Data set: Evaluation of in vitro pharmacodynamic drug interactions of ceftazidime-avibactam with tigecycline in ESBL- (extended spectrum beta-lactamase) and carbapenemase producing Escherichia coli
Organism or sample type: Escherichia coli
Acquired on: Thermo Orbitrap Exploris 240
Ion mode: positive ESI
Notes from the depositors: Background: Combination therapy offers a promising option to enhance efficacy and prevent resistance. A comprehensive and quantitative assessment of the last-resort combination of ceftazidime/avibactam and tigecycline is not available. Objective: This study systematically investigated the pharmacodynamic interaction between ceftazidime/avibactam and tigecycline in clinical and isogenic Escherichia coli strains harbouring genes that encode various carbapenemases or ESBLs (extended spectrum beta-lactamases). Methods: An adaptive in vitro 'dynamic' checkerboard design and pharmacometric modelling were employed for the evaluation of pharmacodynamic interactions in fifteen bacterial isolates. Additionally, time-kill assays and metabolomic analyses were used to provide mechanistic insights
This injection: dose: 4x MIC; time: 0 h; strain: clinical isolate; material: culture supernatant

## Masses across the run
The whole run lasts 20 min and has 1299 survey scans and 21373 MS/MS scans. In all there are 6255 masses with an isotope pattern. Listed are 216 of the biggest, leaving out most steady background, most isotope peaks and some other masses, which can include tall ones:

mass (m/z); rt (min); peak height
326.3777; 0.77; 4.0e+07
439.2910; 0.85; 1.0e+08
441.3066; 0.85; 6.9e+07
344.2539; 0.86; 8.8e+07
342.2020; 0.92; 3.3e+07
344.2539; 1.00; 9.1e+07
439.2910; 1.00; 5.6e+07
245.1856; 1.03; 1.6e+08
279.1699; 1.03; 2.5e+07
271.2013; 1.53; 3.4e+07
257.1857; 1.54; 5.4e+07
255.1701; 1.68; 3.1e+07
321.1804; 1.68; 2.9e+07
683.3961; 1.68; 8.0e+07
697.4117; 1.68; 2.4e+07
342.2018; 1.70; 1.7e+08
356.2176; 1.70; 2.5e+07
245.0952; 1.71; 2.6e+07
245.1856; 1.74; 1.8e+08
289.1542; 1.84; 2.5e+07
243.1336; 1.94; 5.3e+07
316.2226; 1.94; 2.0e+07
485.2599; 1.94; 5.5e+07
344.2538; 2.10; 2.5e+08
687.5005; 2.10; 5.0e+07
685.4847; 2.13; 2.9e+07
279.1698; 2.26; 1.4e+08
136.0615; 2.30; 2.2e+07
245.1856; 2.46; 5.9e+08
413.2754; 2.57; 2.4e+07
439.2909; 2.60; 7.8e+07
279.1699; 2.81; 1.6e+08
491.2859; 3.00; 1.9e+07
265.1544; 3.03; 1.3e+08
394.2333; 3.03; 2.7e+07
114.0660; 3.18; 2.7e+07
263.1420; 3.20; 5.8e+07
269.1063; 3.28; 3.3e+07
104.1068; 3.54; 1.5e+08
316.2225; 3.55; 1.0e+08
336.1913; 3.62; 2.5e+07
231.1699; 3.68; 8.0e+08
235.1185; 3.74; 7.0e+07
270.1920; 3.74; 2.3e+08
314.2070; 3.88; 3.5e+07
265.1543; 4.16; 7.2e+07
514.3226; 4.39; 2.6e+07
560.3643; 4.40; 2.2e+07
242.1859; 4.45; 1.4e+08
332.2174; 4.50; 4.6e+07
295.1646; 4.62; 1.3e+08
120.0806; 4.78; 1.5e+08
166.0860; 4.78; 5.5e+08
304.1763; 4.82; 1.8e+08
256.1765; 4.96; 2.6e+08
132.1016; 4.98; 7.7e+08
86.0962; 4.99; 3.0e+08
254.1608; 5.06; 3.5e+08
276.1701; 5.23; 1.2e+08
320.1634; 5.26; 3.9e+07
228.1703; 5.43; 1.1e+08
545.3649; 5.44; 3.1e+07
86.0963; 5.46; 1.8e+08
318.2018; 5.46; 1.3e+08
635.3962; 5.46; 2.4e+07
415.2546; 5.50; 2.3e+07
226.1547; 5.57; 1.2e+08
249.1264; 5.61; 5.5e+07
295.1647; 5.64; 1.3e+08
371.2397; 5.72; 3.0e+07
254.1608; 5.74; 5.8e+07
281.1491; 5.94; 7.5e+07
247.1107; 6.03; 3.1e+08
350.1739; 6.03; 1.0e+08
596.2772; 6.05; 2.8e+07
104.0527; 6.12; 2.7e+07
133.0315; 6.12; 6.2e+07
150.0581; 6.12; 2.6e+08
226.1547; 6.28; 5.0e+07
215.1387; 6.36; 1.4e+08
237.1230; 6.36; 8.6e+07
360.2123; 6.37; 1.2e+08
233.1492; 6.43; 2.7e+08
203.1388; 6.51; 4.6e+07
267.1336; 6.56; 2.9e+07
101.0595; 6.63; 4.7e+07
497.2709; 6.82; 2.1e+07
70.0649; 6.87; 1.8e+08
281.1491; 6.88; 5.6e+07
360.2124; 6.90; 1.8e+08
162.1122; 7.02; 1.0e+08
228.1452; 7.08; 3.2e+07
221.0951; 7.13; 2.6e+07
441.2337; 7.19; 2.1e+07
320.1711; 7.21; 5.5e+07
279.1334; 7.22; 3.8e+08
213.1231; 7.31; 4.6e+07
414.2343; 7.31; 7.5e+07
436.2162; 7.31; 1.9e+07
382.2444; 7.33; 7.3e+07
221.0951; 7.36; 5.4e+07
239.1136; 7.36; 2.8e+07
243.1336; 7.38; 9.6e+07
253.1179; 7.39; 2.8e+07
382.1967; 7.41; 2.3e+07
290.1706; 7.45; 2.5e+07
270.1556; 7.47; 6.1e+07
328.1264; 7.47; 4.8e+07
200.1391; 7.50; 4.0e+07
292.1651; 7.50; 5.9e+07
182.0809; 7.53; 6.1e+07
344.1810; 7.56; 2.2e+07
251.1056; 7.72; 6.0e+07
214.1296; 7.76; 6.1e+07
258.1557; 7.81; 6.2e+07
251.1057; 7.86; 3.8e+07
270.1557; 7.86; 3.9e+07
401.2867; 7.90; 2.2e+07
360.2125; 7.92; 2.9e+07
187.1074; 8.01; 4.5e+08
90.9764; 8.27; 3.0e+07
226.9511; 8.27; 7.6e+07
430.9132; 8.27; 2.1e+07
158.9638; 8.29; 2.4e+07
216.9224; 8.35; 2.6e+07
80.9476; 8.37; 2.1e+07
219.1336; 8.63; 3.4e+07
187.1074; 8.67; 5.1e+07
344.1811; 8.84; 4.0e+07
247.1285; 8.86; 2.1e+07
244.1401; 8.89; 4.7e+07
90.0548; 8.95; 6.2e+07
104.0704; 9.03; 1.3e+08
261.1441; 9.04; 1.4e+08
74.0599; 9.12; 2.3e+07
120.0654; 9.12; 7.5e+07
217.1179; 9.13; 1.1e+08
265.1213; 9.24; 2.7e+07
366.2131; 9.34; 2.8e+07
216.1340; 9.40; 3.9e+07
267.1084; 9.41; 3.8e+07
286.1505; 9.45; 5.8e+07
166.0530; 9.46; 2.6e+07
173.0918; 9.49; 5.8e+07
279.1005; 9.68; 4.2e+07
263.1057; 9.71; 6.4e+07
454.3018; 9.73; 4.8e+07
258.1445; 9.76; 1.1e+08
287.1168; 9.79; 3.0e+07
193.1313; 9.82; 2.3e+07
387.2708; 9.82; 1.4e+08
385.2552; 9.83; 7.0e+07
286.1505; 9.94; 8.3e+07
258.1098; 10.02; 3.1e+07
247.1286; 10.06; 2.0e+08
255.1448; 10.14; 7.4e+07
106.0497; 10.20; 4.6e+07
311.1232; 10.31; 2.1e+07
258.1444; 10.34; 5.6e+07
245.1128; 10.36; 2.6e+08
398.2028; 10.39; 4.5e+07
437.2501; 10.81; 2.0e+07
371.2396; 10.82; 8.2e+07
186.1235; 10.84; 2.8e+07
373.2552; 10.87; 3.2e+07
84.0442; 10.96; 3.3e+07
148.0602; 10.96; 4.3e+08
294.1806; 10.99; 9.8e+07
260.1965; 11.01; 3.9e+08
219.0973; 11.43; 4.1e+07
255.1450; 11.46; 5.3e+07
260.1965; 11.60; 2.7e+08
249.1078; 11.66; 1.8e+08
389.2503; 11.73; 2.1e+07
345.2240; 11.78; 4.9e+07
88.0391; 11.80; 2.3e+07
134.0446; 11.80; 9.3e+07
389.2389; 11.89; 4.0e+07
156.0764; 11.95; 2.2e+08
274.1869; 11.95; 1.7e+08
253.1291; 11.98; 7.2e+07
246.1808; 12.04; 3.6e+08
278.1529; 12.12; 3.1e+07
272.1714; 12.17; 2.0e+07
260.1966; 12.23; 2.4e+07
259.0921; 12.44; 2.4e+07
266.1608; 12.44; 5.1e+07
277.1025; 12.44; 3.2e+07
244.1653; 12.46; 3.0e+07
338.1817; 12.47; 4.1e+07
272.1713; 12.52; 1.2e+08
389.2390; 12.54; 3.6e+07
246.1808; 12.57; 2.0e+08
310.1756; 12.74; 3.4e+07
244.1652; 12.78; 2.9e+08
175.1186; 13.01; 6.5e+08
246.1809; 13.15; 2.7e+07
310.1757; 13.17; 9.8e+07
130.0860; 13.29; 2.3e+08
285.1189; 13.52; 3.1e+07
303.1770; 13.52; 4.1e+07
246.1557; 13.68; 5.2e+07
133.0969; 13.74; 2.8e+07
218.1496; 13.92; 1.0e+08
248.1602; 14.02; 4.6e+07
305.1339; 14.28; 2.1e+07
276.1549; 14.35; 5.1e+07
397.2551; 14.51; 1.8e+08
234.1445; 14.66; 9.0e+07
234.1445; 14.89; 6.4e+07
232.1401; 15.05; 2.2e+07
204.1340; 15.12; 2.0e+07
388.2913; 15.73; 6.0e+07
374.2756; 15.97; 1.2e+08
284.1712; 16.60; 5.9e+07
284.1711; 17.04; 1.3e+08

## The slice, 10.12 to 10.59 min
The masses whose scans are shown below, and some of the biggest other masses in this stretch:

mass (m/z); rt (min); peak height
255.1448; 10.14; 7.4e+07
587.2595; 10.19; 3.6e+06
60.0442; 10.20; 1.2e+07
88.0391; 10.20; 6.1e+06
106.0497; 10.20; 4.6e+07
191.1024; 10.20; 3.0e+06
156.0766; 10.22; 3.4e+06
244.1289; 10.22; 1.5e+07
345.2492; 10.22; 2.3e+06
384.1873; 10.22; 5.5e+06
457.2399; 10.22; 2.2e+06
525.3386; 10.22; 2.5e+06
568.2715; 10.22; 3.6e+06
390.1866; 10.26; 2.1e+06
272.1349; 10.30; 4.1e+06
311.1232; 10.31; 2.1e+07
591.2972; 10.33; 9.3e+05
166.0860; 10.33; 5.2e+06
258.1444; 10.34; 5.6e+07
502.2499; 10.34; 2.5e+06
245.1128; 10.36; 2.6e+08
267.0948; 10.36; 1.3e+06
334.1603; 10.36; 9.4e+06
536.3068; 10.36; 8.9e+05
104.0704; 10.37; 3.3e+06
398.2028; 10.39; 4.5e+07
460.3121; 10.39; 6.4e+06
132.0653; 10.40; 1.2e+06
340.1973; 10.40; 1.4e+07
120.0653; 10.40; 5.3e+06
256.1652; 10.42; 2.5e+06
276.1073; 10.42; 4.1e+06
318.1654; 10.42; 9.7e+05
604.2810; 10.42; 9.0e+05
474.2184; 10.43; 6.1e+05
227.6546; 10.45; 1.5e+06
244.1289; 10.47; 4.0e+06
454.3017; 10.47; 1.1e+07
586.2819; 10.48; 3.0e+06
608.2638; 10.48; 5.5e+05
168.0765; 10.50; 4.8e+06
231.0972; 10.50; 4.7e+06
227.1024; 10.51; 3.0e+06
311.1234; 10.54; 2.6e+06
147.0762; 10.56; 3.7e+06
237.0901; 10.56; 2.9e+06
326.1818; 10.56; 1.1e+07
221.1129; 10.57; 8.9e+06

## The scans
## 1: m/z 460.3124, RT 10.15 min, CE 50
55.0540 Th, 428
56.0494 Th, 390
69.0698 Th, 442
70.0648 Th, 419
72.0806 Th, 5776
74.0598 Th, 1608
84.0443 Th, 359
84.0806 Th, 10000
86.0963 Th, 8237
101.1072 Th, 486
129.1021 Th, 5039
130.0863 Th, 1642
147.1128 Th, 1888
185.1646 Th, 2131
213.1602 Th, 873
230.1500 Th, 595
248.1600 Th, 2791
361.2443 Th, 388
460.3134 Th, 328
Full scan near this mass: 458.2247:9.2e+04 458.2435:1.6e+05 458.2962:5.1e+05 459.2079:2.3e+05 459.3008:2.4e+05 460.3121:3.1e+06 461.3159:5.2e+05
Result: C21H42N5O6+; most likely C21H41N5O6 as [M+H]+. No structure assigned. Estimated probability 1.00.
Fragment ions: 55.0540 C4H7+; 69.0698 C5H9+; 70.0648 C4H8N+; 72.0806 C4H10N+; 74.0598 C3H8NO+; 84.0806 C5H10N+; 86.0963 C5H12N+; 101.1072 C5H13N2+; 129.1021 C6H13N2O+; 130.0863 C6H12NO2+; 147.1128 C6H15N2O2+; 185.1646 C10H21N2O+; 213.1602 C11H21N2O2+; 230.1500 C10H20N3O3+; 248.1600 C10H22N3O4+; 460.3134 precursor
Candidates for C21H41N5O6 [M+H]+, with the chance of each: 0.14 CCC(C)C(NC(=O)C(N)C(C)C)C(=O)NC(C(=O)NC(CCCCN)C(=O)O)C(C)O (in silico); 0.86 not listed

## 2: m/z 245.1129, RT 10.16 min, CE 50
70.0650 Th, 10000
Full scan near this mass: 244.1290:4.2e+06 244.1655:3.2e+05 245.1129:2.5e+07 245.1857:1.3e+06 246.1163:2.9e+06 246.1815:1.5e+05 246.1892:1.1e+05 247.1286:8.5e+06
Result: Ion formula C10H17N2O5+; adduct and structure open. Possibly formed in the source. Estimated probability 1.00.
Fragment ions: 70.0650 C4H8N+

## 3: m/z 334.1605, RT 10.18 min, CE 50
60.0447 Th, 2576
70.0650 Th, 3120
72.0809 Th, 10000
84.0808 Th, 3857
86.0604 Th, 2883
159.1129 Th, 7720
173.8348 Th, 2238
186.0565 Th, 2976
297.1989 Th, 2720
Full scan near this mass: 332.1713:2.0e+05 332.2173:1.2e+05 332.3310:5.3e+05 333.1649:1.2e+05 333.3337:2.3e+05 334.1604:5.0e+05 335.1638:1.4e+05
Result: C13H24N3O7+; most likely C13H23N3O7 as [M+H]+. No structure assigned. Estimated probability 0.94.
Fragment ions: 60.0447 C2H6NO+; 70.0650 C4H8N+; 72.0809 C4H10N+; 84.0808 C5H10N+; 86.0604 C4H8NO+; 159.1129 C7H15N2O2+
Candidates for C13H23N3O7 [M+H]+, with the chance of each: 0.12 Ser-Val-Glu, CC(C)C(NC(=O)C(N)CO)C(=O)NC(CCC(=O)O)C(=O)O; 0.04 Val-Ser-Glu, CC(C)C(N)C(=O)NC(CO)C(=O)NC(CCC(=O)O)C(=O)O; 0.84 not listed

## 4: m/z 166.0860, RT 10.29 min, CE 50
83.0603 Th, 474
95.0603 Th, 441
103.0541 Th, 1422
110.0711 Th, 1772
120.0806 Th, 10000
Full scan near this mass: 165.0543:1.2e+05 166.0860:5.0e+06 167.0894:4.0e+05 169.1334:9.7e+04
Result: C9H12NO2+; most likely C9H11NO2 as [M+H]+. No structure assigned. Estimated probability 1.00.
Fragment ions: 103.0541 C8H7+ loss of CH5NO2; 120.0806 C8H10N+ loss of CH2O2
Candidates for C9H11NO2 [M+H]+, with the chance of each: 0.37 Phenylalanine, NC(Cc1ccccc1)C(=O)O; 0.63 not listed

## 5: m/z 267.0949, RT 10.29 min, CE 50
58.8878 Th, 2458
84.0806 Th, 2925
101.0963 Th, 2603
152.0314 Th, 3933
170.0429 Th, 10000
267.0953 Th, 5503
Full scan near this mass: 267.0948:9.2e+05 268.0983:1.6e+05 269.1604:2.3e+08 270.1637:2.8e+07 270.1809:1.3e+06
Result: C10H16N2NaO5+; most likely C10H16N2O5 as [M+Na]+. No structure assigned. Estimated probability 0.99.
Fragment ions: 84.0806 C5H10N+; 101.0963 C6H13O+; 152.0314 C5H7NNaO3+; 170.0429 C5H9NNaO4+ loss of C5H7NO; 267.0953 precursor

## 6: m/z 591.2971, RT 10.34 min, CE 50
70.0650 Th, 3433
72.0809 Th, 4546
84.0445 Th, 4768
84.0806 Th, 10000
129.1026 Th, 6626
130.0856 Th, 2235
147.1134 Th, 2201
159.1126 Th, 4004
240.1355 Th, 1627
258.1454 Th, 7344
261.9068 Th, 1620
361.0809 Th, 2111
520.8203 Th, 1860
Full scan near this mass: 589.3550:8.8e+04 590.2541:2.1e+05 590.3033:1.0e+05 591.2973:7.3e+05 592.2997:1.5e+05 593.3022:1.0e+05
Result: C24H43N6O11+; most likely C24H42N6O11 as [M+H]+. No structure assigned. Estimated probability 0.93.
Fragment ions: 70.0650 C4H8N+; 72.0809 C4H10N+; 84.0445 C4H6NO+; 84.0806 C5H10N+; 129.1026 C6H13N2O+; 130.0856 C6H12NO2+; 147.1134 C6H15N2O2+; 159.1126 C7H15N2O2+; 240.1355 C13H20O4+•

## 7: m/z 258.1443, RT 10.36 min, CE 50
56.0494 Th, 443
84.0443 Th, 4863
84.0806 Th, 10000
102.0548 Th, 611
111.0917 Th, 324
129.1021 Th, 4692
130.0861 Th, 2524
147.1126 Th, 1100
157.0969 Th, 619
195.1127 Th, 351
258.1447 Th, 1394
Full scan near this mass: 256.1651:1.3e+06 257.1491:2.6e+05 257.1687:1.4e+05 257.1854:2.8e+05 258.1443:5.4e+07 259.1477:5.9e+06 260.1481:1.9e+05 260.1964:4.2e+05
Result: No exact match. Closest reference: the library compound, NC(CCCCNC(=O)CCC(N)C(=O)O)C(=O)O ([M+H]+ 276.1554), shifted by -18.0106 (-H2O). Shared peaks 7, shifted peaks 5. Ion formula C11H20N3O4+. Most simply water lost: an anhydro form, or an in-source dehydration ion of the same compound, position undetermined. The link is tentative.
Fragment ions: 56.0494 C3H6N+; 84.0443 C4H6NO+; 84.0806 C5H10N+; 102.0548 C4H8NO2+; 111.0917 C6H11N2+; 129.1021 C6H13N2O+; 130.0861 C6H12NO2+; 147.1126 C6H15N2O2+; 195.1127 C10H15N2O2+ loss of CH5NO2; 258.1447 precursor

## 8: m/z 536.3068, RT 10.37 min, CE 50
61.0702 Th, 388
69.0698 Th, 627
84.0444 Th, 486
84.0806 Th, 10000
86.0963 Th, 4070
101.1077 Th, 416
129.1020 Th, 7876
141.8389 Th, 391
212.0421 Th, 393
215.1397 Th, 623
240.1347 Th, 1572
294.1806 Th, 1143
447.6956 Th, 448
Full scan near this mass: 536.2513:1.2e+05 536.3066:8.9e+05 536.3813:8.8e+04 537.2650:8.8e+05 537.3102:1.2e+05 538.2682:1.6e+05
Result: C26H42N5O7+; most likely C26H41N5O7 as [M+H]+. No structure assigned. Estimated probability 0.99.
Fragment ions: 69.0698 C5H9+; 84.0444 C4H6NO+; 84.0806 C5H10N+; 86.0963 C5H12N+; 101.1077 C5H13N2+; 129.1020 C6H13N2O+; 215.1397 C10H19N2O3+; 240.1347 C11H18N3O3+; 294.1806 C15H24N3O3+
Candidates for C26H41N5O7 [M+H]+, with the chance of each: 0.20 CCC(C)C(N)C(=O)NC(CCC(=O)O)C(=O)NC(CCCCN)C(=O)NC(Cc1ccccc1)C(=O)O (in silico); 0.80 not listed

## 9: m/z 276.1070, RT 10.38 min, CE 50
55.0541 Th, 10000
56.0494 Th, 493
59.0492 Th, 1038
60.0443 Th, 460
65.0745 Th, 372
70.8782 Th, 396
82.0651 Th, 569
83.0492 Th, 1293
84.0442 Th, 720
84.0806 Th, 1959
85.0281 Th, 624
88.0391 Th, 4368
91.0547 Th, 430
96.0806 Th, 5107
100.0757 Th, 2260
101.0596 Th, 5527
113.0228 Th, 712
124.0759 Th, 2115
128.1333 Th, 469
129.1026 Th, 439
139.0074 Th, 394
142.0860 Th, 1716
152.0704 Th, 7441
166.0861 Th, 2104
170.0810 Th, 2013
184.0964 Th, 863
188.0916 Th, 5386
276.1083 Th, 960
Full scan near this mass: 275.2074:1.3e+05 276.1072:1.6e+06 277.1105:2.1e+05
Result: Ion formula C11H18NO7+; adduct and structure open. Estimated probability 0.99. Class: Carboxylic acids and derivatives.
Fragment ions: 55.0541 C4H7+; 56.0494 C3H6N+; 59.0492 C3H7O+; 60.0443 C2H6NO+; 82.0651 C5H8N+; 83.0492 C5H7O+; 84.0442 C4H6NO+; 84.0806 C5H10N+; 85.0281 C4H5O2+; 88.0391 C3H6NO2+; 91.0547 C7H7+; 96.0806 C6H10N+; 100.0757 C5H10NO+; 101.0596 C5H9O2+; 113.0228 C5H5O3+; 124.0759 C7H10NO+; 142.0860 C7H12NO2+; 152.0704 C8H10NO2+; 166.0861 C9H12NO2+; 170.0810 C8H12NO3+; 184.0964 C9H14NO3+ loss of C2H4O4; 188.0916 C8H14NO4+ loss of C3H4O3; 276.1083 precursor

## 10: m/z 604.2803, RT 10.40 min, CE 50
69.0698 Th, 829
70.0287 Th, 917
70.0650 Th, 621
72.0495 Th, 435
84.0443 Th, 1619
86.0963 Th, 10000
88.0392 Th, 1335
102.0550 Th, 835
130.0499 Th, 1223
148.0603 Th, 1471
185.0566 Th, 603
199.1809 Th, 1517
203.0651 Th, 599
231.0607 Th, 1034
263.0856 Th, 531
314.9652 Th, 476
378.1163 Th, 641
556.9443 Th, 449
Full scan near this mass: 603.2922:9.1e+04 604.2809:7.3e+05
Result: C25H42N5O12+; most likely C25H41N5O12 as [M+H]+. No structure assigned. Estimated probability 0.98. Class: Polypeptides.
Fragment ions: 69.0698 C5H9+; 70.0287 C3H4NO+; 70.0650 C4H8N+; 84.0443 C4H6NO+; 86.0963 C5H12N+; 88.0392 C3H6NO2+; 102.0550 C4H8NO2+; 130.0499 C5H8NO3+; 148.0603 C5H10NO4+; 199.1809 C11H23N2O+; 231.0607 C8H11N2O6+; 263.0856 C21H11+

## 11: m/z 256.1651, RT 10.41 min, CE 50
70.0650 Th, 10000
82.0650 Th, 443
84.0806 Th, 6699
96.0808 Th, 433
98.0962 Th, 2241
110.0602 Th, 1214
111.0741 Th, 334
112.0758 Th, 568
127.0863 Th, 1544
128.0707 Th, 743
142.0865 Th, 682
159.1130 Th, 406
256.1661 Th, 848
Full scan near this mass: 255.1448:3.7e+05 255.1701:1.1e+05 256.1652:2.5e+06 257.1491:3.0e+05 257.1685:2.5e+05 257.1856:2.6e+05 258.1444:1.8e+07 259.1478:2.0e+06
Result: Ion formula probably C12H22N3O3+. Estimated probability 0.76.
Fragment ions: 70.0650 C4H8N+; 82.0650 C5H8N+; 84.0806 C5H10N+; 96.0808 C6H10N+; 98.0962 C6H12N+; 110.0602 C6H8NO+; 112.0758 C6H10NO+; 127.0863 C6H11N2O+; 128.0707 C6H10NO2+; 142.0865 C7H12NO2+; 159.1130 C7H15N2O2+ loss of C5H7NO; 256.1661 precursor

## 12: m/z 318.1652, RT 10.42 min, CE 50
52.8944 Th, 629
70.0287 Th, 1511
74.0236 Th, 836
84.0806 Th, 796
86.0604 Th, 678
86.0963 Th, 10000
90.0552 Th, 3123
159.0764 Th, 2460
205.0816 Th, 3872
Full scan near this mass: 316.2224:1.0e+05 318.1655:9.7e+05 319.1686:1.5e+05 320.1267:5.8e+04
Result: C13H24N3O6+; most likely C13H23N3O6 as [M+H]+. No structure assigned. Estimated probability 1.00. Class: Carboxylic acids and derivatives.
Fragment ions: 70.0287 C3H4NO+; 74.0236 C2H4NO2+; 84.0806 C5H10N+; 86.0604 C4H8NO+; 86.0963 C5H12N+; 90.0552 C3H8NO2+; 159.0764 C6H11N2O3+; 205.0816 C7H13N2O5+
Candidates for C13H23N3O6 [M+H]+, with the chance of each: 0.13 Leu-Asp-Ala, CC(C)CC(N)C(=O)NC(CC(=O)O)C(=O)NC(C)C(=O)O; 0.08 Ile-Asp-Ala, CCC(C)C(N)C(=O)NC(CC(=O)O)C(=O)NC(C)C(=O)O; 0.79 not listed

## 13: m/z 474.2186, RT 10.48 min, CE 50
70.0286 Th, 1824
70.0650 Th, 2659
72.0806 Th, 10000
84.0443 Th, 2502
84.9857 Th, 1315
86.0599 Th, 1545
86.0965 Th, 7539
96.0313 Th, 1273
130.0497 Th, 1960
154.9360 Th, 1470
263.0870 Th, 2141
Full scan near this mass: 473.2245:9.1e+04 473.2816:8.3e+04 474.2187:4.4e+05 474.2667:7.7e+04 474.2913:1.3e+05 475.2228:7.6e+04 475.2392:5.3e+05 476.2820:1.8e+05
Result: C19H32N5O9+; most likely C19H31N5O9 as [M+H]+. No structure assigned. This scan alone may not settle the call. Estimated probability 0.90.
Fragment ions: 70.0286 C3H4NO+; 70.0650 C4H8N+; 72.0806 C4H10N+; 84.0443 C4H6NO+; 86.0599 C4H8NO+; 86.0965 C5H12N+; 130.0497 C5H8NO3+; 263.0870 C9H15N2O7+

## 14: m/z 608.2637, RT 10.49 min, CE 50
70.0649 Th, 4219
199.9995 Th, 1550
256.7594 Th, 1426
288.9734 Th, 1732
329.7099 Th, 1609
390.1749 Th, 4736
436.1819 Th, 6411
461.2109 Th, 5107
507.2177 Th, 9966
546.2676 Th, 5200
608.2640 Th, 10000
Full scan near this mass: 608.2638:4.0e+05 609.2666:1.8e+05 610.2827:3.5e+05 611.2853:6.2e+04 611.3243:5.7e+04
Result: C24H39N7NaO10+; most likely C24H39N7O10 as [M+Na]+. No structure assigned. Estimated probability 0.76.
Fragment ions: 70.0649 C4H8N+; 436.1819 C19H26N5O7+; 608.2640 precursor

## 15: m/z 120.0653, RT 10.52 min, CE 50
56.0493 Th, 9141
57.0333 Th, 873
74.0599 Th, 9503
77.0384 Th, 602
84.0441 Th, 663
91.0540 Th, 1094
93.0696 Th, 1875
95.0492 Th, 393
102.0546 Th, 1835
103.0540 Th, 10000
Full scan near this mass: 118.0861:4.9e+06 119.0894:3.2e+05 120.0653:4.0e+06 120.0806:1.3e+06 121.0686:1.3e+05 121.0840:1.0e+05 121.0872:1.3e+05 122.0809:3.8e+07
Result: Ion formula C4H10NO3+; adduct and structure open. Estimated probability 1.00. Class: Carboxylic acids and derivatives. Possibly formed in the source.
Fragment ions: 56.0493 C3H6N+ loss of CH2O2 + H2O; 57.0333 C3H5O+ loss of CH5NO2; 74.0599 C3H8NO+ loss of CH2O2; 84.0441 C4H6NO+ loss of 2 H2O; 102.0546 C4H8NO2+ loss of H2O

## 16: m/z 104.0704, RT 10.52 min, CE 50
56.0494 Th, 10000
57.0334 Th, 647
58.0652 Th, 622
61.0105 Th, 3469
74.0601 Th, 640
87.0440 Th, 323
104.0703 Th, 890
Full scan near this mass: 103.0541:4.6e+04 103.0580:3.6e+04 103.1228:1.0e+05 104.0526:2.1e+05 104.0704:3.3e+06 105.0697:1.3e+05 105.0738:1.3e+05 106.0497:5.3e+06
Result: C4H10NO2+; most likely C4H9NO2 as [M+H]+. No structure assigned. Estimated probability 0.86.
Fragment ions: 56.0494 C3H6N+ loss of CH4O2; 57.0334 C3H5O+ loss of CH5NO; 58.0652 C3H8N+ loss of CH2O2; 74.0601 C3H8NO+ loss of CH2O; 104.0703 precursor
Candidates for C4H9NO2 [M+H]+, with the chance of each: 0.11 (3-aminooxetan-3-yl)methanol, NC1(CO)COC1; 0.89 not listed

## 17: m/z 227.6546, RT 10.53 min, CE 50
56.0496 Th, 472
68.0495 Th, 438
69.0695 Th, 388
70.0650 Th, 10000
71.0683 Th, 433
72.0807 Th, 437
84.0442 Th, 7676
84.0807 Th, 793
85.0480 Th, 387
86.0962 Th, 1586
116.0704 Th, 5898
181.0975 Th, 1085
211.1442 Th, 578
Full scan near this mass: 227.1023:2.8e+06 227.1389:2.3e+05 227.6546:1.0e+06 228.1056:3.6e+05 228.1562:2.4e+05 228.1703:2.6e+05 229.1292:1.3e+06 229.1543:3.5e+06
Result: No confident match or formula.

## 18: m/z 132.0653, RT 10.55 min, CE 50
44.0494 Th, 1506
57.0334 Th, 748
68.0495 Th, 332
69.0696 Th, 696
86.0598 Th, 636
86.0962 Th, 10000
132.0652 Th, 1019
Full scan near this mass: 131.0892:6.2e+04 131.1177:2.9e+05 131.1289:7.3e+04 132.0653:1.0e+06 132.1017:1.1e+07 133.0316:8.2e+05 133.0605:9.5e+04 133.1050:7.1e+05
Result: Ion formula C5H10NO3+; adduct and structure open. Some main peaks are unassigned, so the spectrum may be mixed. The spectrum may be mixed.

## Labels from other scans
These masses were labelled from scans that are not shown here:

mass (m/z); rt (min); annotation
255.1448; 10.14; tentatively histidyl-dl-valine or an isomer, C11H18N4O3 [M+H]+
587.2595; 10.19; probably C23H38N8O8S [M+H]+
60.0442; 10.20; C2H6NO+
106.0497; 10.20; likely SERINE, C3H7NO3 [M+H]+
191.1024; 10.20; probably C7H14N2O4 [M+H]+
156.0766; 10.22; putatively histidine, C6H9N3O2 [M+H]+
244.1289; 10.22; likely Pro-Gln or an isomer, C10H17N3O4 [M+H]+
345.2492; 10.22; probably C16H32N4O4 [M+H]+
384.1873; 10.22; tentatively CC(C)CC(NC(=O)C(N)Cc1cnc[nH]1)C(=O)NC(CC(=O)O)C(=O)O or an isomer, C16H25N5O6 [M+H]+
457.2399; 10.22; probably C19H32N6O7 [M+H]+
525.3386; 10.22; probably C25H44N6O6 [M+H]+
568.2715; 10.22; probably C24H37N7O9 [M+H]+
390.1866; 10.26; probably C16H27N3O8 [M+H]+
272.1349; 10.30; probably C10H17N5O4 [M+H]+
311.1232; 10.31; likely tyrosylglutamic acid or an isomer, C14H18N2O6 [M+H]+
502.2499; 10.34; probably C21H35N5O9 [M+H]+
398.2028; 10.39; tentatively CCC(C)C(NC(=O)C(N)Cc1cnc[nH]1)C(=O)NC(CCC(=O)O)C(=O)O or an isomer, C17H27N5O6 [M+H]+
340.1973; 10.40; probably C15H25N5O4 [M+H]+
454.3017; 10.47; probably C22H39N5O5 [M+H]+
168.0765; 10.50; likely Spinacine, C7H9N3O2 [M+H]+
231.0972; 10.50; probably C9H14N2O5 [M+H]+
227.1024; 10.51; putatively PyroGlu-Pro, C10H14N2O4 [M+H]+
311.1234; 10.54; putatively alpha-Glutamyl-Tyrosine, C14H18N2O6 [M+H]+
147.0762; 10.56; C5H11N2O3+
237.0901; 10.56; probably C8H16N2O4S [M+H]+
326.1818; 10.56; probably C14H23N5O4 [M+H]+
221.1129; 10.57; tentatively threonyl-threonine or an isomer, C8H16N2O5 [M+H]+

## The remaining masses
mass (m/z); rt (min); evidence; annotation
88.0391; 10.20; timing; probably [M+H-H2O]+ of the molecule that gives 106.0497 (likely SERINE)
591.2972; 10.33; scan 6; probably C24H42N6O11 [M+H]+
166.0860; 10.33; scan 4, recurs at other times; probably C9H11NO2 [M+H]+ (perhaps background, or a peak's tail)
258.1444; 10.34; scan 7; C11H20N3O4+
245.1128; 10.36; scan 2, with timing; probably [M+H]+ of the molecule that gives 267.0948 (C10H16N2O5)
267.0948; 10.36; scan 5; probably C10H16N2O5 [M+Na]+
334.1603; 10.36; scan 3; probably C13H23N3O7 [M+H]+
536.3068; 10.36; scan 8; probably C26H41N5O7 [M+H]+
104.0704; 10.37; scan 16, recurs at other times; probably C4H9NO2 [M+H]+ (perhaps background, or a peak's tail)
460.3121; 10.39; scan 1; probably C21H41N5O6 [M+H]+
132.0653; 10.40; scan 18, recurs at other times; probably C5H10NO3+ (the spectrum may be mixed) (perhaps background, or a peak's tail)
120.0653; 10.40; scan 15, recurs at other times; C4H10NO3+ (perhaps background, or a peak's tail)
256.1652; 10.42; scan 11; tentatively C12H22N3O3+
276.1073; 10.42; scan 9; C11H18NO7+
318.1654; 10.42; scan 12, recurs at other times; probably C13H23N3O6 [M+H]+ (perhaps background, or a peak's tail)
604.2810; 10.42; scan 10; probably C25H41N5O12 [M+H]+
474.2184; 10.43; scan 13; probably C19H31N5O9 [M+H]+
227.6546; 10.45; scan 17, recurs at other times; unknown (perhaps background, or a peak's tail)
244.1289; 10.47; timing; probably [M+NH4]+ of the molecule that gives 227.1024 (putatively PyroGlu-Pro)
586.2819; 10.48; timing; probably [M+H]+ of the molecule that gives 608.2638 (C24H39N7O10)
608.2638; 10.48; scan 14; probably C24H39N7O10 [M+Na]+

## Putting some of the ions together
- At 10.20 min, 2 masses probably come from one molecule, likely SERINE (C3H7NO3): 106.0497 [M+H]+ and 88.0391 [M+H-H2O]+.
- At 10.36 min, 2 masses probably come from one molecule, C10H16N2O5: 267.0948 [M+Na]+ and 245.1128 [M+H]+.
- At 10.48 min, 2 masses probably come from one molecule, C24H39N7O10: 608.2638 [M+Na]+ and 586.2819 [M+H]+.
- At 10.51 min, 2 masses probably come from one molecule, putatively PyroGlu-Pro (C10H14N2O4): 227.1024 [M+H]+ and 244.1289 [M+NH4]+.